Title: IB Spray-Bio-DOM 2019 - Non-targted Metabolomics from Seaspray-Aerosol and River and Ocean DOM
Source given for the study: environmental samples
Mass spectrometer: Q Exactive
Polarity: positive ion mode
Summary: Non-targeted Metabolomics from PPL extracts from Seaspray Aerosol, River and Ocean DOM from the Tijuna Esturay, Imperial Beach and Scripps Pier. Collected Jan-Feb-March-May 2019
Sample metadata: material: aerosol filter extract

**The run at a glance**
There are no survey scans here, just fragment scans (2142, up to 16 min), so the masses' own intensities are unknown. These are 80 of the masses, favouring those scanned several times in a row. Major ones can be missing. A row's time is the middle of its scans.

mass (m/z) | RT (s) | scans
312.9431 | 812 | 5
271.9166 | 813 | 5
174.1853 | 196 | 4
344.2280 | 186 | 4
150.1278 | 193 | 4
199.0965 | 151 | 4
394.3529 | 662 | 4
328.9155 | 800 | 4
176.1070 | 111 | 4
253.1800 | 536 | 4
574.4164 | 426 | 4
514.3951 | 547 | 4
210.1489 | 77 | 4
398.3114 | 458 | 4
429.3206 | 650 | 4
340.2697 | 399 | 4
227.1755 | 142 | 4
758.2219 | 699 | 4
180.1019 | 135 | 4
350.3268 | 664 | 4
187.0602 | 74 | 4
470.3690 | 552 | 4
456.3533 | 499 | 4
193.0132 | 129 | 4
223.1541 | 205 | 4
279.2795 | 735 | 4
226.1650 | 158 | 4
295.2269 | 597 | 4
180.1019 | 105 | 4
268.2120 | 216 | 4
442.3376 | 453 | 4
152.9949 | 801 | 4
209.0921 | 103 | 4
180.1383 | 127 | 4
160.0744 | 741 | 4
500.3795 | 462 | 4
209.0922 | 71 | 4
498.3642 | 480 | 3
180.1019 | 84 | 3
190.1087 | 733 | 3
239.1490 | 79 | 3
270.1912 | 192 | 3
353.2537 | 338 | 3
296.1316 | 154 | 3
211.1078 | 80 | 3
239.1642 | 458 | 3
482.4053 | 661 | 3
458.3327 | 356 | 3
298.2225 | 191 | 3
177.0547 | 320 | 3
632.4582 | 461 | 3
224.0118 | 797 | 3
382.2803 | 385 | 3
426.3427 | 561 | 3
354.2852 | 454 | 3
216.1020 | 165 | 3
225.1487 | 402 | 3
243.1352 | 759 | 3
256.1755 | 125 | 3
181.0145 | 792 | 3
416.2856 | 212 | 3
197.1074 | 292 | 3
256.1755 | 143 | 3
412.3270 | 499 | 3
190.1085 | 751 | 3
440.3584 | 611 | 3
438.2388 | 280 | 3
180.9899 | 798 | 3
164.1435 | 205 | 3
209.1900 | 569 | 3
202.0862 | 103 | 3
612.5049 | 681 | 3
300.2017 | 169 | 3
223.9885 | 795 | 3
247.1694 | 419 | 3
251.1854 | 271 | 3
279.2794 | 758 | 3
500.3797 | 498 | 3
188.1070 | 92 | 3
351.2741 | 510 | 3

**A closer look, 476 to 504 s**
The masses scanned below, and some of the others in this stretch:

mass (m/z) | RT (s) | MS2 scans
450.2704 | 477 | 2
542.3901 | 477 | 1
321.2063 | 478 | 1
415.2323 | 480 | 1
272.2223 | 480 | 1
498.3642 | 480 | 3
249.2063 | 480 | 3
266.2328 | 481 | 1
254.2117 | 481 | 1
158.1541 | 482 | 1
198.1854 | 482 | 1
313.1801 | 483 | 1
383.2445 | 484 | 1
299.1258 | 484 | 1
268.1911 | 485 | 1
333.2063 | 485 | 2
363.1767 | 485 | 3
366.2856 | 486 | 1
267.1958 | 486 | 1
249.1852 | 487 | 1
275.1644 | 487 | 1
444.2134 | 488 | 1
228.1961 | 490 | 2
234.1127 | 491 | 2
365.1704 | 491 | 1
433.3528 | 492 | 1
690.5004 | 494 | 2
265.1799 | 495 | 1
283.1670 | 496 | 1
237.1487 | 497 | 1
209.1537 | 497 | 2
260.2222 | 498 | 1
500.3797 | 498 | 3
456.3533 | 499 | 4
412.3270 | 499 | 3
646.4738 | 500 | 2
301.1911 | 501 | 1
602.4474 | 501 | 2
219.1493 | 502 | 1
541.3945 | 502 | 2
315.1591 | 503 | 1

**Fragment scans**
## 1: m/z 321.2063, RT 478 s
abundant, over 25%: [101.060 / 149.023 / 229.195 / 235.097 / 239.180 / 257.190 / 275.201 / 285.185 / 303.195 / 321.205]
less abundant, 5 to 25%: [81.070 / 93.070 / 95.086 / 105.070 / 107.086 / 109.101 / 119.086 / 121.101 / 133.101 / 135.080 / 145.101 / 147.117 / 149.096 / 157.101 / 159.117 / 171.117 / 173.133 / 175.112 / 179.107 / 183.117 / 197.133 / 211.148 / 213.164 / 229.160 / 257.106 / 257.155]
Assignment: Ion C19H29O4+, likely [M+H]+ of C19H28O4; structure open. Confidence 0.93.
Peak formulas, by exact mass: 81.070 C6H9+ | 93.070 C7H9+ | 95.086 C7H11+ | 101.060 C5H9O2+ | 105.070 C8H9+ | 107.086 C8H11+ | 109.101 C8H13+ | 119.086 C9H11+ | 121.101 C9H13+ | 133.101 C10H13+ | 135.080 C9H11O+ | 145.101 C11H13+ | 147.117 C11H15+ | 149.023 C8H5O3+ | 149.096 C10H13O+ | 157.101 C12H13+ | 159.117 C12H15+ | 171.117 C13H15+ | 173.133 C13H17+ | 175.112 C12H15O+ | 179.107 C11H15O2+ | 211.148 C16H19+ | 213.164 C16H21+ | 229.195 C17H25+ | 235.097 C13H15O4+ | 239.180 C18H23+ | 257.155 C17H21O2+ | 257.190 C18H25O+ | 275.201 C18H27O2+ | 285.185 C19H25O2+ | 303.195 C19H27O3+ | 321.205 precursor

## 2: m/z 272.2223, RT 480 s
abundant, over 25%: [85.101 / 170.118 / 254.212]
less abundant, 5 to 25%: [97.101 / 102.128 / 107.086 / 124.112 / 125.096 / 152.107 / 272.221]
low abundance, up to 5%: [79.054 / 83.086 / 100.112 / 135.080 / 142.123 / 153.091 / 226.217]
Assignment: Ion C15H30NO3+, likely [M+H]+ of C15H29NO3; structure open. Confidence 0.99.
Peak formulas, by exact mass: 85.101 C6H13+ | 97.101 C7H13+ | 100.112 C6H14N+ | 102.128 C6H16N+ | 107.086 C8H11+ | 124.112 C8H14N+ | 125.096 C8H13O+ | 135.080 C9H11O+ | 170.118 C9H16NO2+ | 226.217 C14H28NO+ | 254.212 C15H28NO2+ | 272.221 precursor
Ranked candidates for C15H29NO3 [M+H]+: 0.21 9-(hexylamino)-9-oxononanoic acid, CCCCCCNC(=O)CCCCCCCC(=O)O | 0.79 none of these

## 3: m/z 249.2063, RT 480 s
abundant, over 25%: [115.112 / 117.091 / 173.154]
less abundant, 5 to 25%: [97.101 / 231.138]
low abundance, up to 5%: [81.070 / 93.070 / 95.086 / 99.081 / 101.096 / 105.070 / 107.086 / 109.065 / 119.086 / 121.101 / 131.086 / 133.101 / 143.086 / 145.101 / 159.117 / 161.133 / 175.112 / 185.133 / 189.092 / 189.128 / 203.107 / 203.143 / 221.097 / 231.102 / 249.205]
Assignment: Ion C13H29O4+, likely [M+H]+ of C13H28O4; structure open. Confidence 0.99. Class: Organooxygen compounds.
Peak formulas, by exact mass: 97.101 C7H13+ | 101.096 C6H13O+ | 115.112 C7H15O+ | 117.091 C6H13O2+ | 173.154 C10H21O2+ | 249.205 precursor

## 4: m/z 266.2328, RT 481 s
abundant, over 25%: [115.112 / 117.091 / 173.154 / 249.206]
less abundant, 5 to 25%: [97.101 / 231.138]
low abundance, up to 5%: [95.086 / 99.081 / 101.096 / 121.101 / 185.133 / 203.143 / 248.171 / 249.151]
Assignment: Elutes with scan 3, and the two masses fit one molecule, C13H28O4, as [M+H]+ there and [M+NH4]+ here. [M+NH4]+ of C13H28O4; best candidate, uncertain: Tri(propylene glycol) butyl ether, CCCCOCC(C)OCC(C)OCC(C)O. Confidence 0.70. Class: Organooxygen compounds.
Peak formulas, by exact mass: 97.101 C7H13+ | 101.096 C6H13O+ | 115.112 C7H15O+ | 117.091 C6H13O2+ | 173.154 C10H21O2+ | 249.206 C13H29O4+
Ranked candidates for C13H28O4 [M+NH4]+: 0.70 Tri(propylene glycol) butyl ether, CCCCOCC(C)OCC(C)OCC(C)O | 0.08 3-[3-(3-butoxypropoxy)propoxy]propan-1-ol, CCCCOCCCOCCCOCCCO | 0.22 none of these

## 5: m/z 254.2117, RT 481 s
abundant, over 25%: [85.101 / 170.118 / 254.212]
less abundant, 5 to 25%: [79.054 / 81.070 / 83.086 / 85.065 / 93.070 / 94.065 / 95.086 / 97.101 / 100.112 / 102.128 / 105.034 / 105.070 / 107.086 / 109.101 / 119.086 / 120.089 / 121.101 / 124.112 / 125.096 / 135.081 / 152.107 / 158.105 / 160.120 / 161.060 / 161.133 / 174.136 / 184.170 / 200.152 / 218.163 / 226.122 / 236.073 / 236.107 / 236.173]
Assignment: Elutes with scan 2, and together they fit one molecule, C15H29NO3, as [M+H]+ there and [M+H-H2O]+ here. So this ion is probably C15H28NO2+.
Peak formulas, by exact mass: 79.054 C6H7+ | 81.070 C6H9+ | 83.086 C6H11+ | 85.065 C5H9O+ | 85.101 C6H13+ | 93.070 C7H9+ | 94.065 C6H8N+ | 95.086 C7H11+ | 97.101 C7H13+ | 100.112 C6H14N+ | 102.128 C6H16N+ | 105.034 C7H5O+ | 105.070 C8H9+ | 107.086 C8H11+ | 109.101 C8H13+ | 119.086 C9H11+ | 121.101 C9H13+ | 124.112 C8H14N+ | 125.096 C8H13O+ | 135.081 C9H11O+ | 152.107 C9H14NO+ | 161.133 C12H17+ | 170.118 C9H16NO2+ | 184.170 C11H22NO+ | 254.212 precursor

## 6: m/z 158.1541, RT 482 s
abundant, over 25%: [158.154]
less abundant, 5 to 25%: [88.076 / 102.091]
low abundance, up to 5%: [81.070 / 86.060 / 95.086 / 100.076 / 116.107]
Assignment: Ion C9H20NO+, likely [M+H]+ of C9H19NO; structure open. Confidence 1.00.
Peak formulas, by exact mass: 88.076 C4H10NO+ | 100.076 C5H10NO+ | 102.091 C5H12NO+ | 116.107 C6H14NO+ | 158.154 precursor

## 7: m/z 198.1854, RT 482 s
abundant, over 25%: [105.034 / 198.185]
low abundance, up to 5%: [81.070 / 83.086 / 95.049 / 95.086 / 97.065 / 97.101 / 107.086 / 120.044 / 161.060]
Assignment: The ion is C12H24NO+.

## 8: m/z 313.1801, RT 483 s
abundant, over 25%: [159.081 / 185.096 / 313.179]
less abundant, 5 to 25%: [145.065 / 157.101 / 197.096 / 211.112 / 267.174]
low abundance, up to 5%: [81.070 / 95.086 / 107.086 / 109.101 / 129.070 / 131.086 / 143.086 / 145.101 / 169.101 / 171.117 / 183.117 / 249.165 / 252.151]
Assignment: The ion is C20H25O3+. Confidence 1.00. Class: Prenol lipids.
Peak formulas, by exact mass: 145.065 C10H9O+ | 157.101 C12H13+ | 159.081 C11H11O+ | 185.096 C13H13O+ | 197.096 C14H13O+ | 211.112 C15H15O+ | 267.174 C19H23O+ | 313.179 precursor

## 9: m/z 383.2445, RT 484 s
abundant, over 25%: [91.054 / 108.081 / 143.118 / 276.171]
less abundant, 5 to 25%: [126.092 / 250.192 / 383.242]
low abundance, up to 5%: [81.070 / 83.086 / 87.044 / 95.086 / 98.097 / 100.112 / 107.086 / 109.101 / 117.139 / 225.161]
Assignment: [M+H]+ of C22H30N4O2, probably 1-benzyl-3-[6-(benzylcarbamoylamino)hexyl]urea, O=C(NCCCCCCNC(=O)NCc1ccccc1)NCc1ccccc1. Confidence 0.74. Class: Benzene and substituted derivatives.
Peak formulas, by exact mass: 91.054 C7H7+ benzyl/tropylium | 108.081 C7H10N+ (*NCc1ccccc1) | 126.092 C7H12NO+ | 143.118 C7H15N2O+ | 250.192 C14H24N3O+ (*NCCCCCCNC(=O)NCc1ccccc1) | 276.171 C15H22N3O2+ (*C(=O)NCCCCCCNC(=O)NCc1ccccc1) | 383.242 precursor
Ranked candidates for C22H30N4O2 [M+H]+: 0.74 1-benzyl-3-[6-(benzylcarbamoylamino)hexyl]urea, O=C(NCCCCCCNC(=O)NCc1ccccc1)NCc1ccccc1 | 0.26 none of these

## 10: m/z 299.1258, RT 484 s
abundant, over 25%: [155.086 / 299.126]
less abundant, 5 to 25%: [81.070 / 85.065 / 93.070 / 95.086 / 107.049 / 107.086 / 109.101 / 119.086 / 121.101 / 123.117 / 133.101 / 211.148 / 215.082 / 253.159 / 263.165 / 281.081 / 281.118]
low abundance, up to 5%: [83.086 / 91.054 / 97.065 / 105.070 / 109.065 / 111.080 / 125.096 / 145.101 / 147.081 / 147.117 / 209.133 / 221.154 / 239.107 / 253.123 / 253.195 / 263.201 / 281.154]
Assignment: Tentative composition C16H20NaO4+. This ion alone may not settle the call. Confidence 0.89.
Peak formulas, by exact mass: 81.070 C6H9+ | 83.086 C6H11+ | 85.065 C5H9O+ | 91.054 C7H7+ | 93.070 C7H9+ | 95.086 C7H11+ | 97.065 C6H9O+ | 105.070 C8H9+ | 107.049 C7H7O+ | 107.086 C8H11+ | 109.065 C7H9O+ | 109.101 C8H13+ | 111.080 C7H11O+ | 119.086 C9H11+ | 121.101 C9H13+ | 123.117 C9H15+ | 125.096 C8H13O+ | 133.101 C10H13+ | 145.101 C11H13+ | 147.081 C10H11O+ | 147.117 C11H15+ | 155.086 C12H11+ | 239.107 C16H15O2+ | 299.126 precursor

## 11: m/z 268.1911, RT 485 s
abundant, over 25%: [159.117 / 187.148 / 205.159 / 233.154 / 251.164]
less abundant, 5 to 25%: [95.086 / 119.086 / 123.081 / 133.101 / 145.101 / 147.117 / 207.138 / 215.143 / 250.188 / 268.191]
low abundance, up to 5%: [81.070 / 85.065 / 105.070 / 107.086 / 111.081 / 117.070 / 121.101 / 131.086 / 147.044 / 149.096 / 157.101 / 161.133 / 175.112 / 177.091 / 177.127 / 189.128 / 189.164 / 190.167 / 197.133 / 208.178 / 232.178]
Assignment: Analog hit: Ambrosic acid | C=C(C(=O)O)C1CC2(C)C(=O)CCC23OC1CC3C | [M+NH4]+ | delta -13.9793 | +H2 -O. 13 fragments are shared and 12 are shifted. That gives C15H22O3 ([M+NH4]+). The formula is firmer than the structure.
Peak formulas, by exact mass: 81.070 C6H9+ | 85.065 C5H9O+ | 95.086 C7H11+ | 105.070 C8H9+ | 107.086 C8H11+ | 111.081 C7H11O+ | 119.086 C9H11+ | 123.081 C8H11O+ | 131.086 C10H11+ | 133.101 C10H13+ | 145.101 C11H13+ | 147.117 C11H15+ | 149.096 C10H13O+ | 157.101 C12H13+ | 159.117 C12H15+ | 161.133 C12H17+ | 175.112 C12H15O+ | 177.127 C12H17O+ | 187.148 C14H19+ | 197.133 C15H17+ | 205.159 C14H21O+ | 215.143 C15H19O+ | 233.154 C15H21O2+ | 251.164 C15H23O3+ | 268.191 precursor

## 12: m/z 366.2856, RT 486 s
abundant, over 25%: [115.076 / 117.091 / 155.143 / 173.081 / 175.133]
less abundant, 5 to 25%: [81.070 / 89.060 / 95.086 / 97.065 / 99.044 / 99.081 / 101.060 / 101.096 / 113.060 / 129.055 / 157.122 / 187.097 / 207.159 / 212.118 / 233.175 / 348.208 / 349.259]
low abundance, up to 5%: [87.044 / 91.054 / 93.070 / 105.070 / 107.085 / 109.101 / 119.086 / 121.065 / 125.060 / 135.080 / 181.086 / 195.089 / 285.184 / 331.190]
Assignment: Tentative composition C18H40NO6+. Confidence 0.84.
Peak formulas, by exact mass: 81.070 C6H9+ | 89.060 C4H9O2+ | 93.070 C7H9+ | 95.086 C7H11+ | 97.065 C6H9O+ | 99.044 C5H7O2+ | 99.081 C6H11O+ | 101.060 C5H9O2+ | 101.096 C6H13O+ | 107.085 C8H11+ | 113.060 C6H9O2+ | 115.076 C6H11O2+ | 117.091 C6H13O2+ | 119.086 C9H11+ | 129.055 C6H9O3+ | 135.080 C9H11O+ | 155.143 C10H19O+ | 157.122 C9H17O2+ | 173.081 C8H13O4+ | 175.133 C9H19O3+ | 187.097 C9H15O4+ | 207.159 C10H23O4+ | 233.175 C12H25O4+ | 349.259 C18H37O6+

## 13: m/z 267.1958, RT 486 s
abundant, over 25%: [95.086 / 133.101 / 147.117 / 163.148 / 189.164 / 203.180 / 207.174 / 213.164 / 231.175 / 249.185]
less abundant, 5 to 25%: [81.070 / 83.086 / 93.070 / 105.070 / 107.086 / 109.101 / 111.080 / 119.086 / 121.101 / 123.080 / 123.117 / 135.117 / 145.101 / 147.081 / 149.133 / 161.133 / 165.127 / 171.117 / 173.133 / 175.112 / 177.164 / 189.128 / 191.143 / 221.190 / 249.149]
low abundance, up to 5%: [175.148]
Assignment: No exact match. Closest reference: 12,15-dihydroxy-7-methyl-8-oxabicyclo[11.3.0]hexadeca-2,10-dien-9-one, CC1CCCC=CC2CC(O)CC2C(O)C=CC(=O)O1 ([M+H-H2O]+ 263.1642), shifted by +4.0313 (+H4). 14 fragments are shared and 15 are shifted. That gives C16H27O3+. The scaffold is a hypothesis.
Peak formulas, by exact mass: 81.070 C6H9+ | 83.086 C6H11+ | 93.070 C7H9+ | 95.086 C7H11+ | 105.070 C8H9+ | 107.086 C8H11+ | 109.101 C8H13+ | 111.080 C7H11O+ | 119.086 C9H11+ | 121.101 C9H13+ | 123.117 C9H15+ | 133.101 C10H13+ | 135.117 C10H15+ | 145.101 C11H13+ | 147.117 C11H15+ | 149.133 C11H17+ | 161.133 C12H17+ | 163.148 C12H19+ | 171.117 C13H15+ | 173.133 C13H17+ | 175.148 C13H19+ | 177.164 C13H21+ | 189.164 C14H21+ | 203.180 C15H23+ | 207.174 C14H23O+ | 213.164 C16H21+ | 221.190 C15H25O+ | 231.175 C16H23O+ | 249.185 C16H25O2+

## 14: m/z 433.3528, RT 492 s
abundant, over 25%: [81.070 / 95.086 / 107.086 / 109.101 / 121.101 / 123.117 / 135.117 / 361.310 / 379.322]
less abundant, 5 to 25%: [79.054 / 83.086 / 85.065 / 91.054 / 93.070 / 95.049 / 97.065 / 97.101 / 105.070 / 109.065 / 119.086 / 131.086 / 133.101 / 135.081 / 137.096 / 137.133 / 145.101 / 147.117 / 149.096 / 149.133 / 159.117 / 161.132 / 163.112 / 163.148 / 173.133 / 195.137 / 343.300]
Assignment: Ion C24H49O6+, likely [M+H]+ of C24H48O6; structure open. Confidence 0.72.
Peak formulas, by exact mass: 79.054 C6H7+ | 81.070 C6H9+ | 83.086 C6H11+ | 85.065 C5H9O+ | 91.054 C7H7+ | 93.070 C7H9+ | 95.049 C6H7O+ | 95.086 C7H11+ | 97.065 C6H9O+ | 97.101 C7H13+ | 105.070 C8H9+ | 107.086 C8H11+ | 109.065 C7H9O+ | 109.101 C8H13+ | 119.086 C9H11+ | 121.101 C9H13+ | 123.117 C9H15+ | 131.086 C10H11+ | 133.101 C10H13+ | 135.081 C9H11O+ | 135.117 C10H15+ | 137.096 C9H13O+ | 137.133 C10H17+ | 145.101 C11H13+ | 147.117 C11H15+ | 149.096 C10H13O+ | 149.133 C11H17+ | 159.117 C12H15+ | 161.132 C12H17+ | 163.112 C11H15O+ | 163.148 C12H19+ | 173.133 C13H17+ | 195.137 C12H19O2+ | 343.300 C24H39O+ | 361.310 C24H41O2+ | 379.322 C24H43O3+
Ranked candidates for C24H48O6 [M+H]+: 0.06 CCCCCCCC(O)C(O)CCC(O)C(O)CCCCCCCCCCC(=O)O (in silico) | 0.04 Tetrasclerol F, CCCCCCCCCC(O)C(O)CCC(O)C(O)CCCCCCCCC(=O)O | 0.90 none of these

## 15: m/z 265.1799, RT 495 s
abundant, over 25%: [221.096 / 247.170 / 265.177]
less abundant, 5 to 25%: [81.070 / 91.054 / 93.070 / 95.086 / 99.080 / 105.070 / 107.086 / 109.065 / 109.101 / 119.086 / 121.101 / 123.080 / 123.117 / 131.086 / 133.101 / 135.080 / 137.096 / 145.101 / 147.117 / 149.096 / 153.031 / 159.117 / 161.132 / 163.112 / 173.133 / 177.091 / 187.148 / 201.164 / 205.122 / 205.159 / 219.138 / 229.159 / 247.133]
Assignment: Losses from the precursor: H2O to 247.170, 2 H2O to 229.159, C2H6O to 219.138, C2H4O2 to 205.159. Small ions: 173.133 C13H17+, 163.112 C11H15O+, 161.132 C12H17+, 159.117 C12H15+, 149.096 C10H13O+, 147.117 C11H15+, 145.101 C11H13+, 137.096 C9H13O+, 135.080 C9H11O+, 133.101 C10H13+, 131.086 C10H11+, 123.117 C9H15+, 123.080 C8H11O+, 121.101 C9H13+, 119.086 C9H11+, 109.101 C8H13+, 109.065 C7H9O+, 107.086 C8H11+, 105.070 C8H9+, 99.080 C6H11O+, 95.086 C7H11+, 93.070 C7H9+, 91.054 C7H7+, 81.070 C6H9+.

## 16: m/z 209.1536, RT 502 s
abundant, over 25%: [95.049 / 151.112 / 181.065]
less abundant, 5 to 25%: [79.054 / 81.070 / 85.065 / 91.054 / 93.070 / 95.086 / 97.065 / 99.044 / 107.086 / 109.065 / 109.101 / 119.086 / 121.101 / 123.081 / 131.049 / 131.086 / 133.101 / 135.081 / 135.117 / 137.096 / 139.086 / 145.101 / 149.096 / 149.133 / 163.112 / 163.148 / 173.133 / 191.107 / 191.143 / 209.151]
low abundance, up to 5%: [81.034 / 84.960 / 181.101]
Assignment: Ion C13H21O2+, likely [M+H]+ of C13H20O2; structure open. Confidence 0.78.
Peak formulas, by exact mass: 79.054 C6H7+ | 81.034 C5H5O+ | 81.070 C6H9+ | 85.065 C5H9O+ | 91.054 C7H7+ | 93.070 C7H9+ | 95.049 C6H7O+ | 95.086 C7H11+ | 97.065 C6H9O+ | 99.044 C5H7O2+ | 107.086 C8H11+ | 109.065 C7H9O+ | 109.101 C8H13+ | 119.086 C9H11+ | 121.101 C9H13+ | 123.081 C8H11O+ | 131.086 C10H11+ | 133.101 C10H13+ | 135.081 C9H11O+ | 135.117 C10H15+ | 137.096 C9H13O+ | 145.101 C11H13+ | 149.096 C10H13O+ | 149.133 C11H17+ | 151.112 C10H15O+ | 163.112 C11H15O+ | 163.148 C12H19+ | 173.133 C13H17+ | 191.143 C13H19O+ | 209.151 precursor

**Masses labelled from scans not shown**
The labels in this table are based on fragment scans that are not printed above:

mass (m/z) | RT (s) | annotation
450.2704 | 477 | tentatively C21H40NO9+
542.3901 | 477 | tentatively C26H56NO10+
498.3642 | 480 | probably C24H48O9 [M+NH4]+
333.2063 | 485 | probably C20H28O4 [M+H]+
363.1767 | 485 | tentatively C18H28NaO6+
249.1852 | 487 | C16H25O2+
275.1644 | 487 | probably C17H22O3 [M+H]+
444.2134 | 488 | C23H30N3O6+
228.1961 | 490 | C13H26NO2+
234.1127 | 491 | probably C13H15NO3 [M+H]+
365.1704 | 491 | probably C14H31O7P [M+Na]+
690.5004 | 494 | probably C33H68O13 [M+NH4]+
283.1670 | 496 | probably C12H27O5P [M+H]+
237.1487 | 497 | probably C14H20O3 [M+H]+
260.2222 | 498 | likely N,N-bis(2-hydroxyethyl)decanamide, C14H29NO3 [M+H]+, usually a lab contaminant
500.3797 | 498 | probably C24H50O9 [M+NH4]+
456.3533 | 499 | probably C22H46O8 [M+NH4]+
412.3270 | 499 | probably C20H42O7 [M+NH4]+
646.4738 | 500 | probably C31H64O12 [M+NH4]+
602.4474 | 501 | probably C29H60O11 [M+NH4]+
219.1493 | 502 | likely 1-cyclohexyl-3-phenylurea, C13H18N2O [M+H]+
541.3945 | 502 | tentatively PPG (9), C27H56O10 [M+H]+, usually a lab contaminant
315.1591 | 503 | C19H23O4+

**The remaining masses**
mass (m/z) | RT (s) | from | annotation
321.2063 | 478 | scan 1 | probably C19H28O4 [M+H]+
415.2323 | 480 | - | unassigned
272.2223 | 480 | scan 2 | probably C15H29NO3 [M+H]+
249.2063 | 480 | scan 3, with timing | probably [M+H]+ of the molecule that gives 266.2328 (tentatively Tri(propylene glycol) butyl ether), usually a lab contaminant
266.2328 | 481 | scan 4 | tentatively Tri(propylene glycol) butyl ether, C13H28O4 [M+NH4]+, usually a lab contaminant
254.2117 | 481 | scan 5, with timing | probably [M+H-H2O]+ of the molecule that gives 272.2223 (C15H29NO3)
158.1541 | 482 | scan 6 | probably C9H19NO [M+H]+
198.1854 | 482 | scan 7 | probably C12H24NO+
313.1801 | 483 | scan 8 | C20H25O3+
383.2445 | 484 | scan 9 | likely 1-benzyl-3-[6-(benzylcarbamoylamino)hexyl]urea, C22H30N4O2 [M+H]+, usually a lab contaminant
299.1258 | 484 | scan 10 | tentatively C16H20NaO4+
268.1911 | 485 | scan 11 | probably C15H22O3 [M+NH4]+
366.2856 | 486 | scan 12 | tentatively C18H40NO6+
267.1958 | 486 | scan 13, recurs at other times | C16H27O3+ (perhaps background, or a peak's tail)
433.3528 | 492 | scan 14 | probably C24H48O6 [M+H]+
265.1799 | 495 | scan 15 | unassigned
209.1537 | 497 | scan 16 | probably C13H20O2 [M+H]+
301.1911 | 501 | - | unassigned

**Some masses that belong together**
- At 480 s, 2 masses probably come from one molecule, C15H29NO3: 272.2223 [M+H]+ and 254.2117 [M+H-H2O]+.
- At 481 s, 2 masses probably come from one molecule, tentatively Tri(propylene glycol) butyl ether (C13H28O4), usually a lab contaminant: 266.2328 [M+NH4]+ and 249.2063 [M+H]+.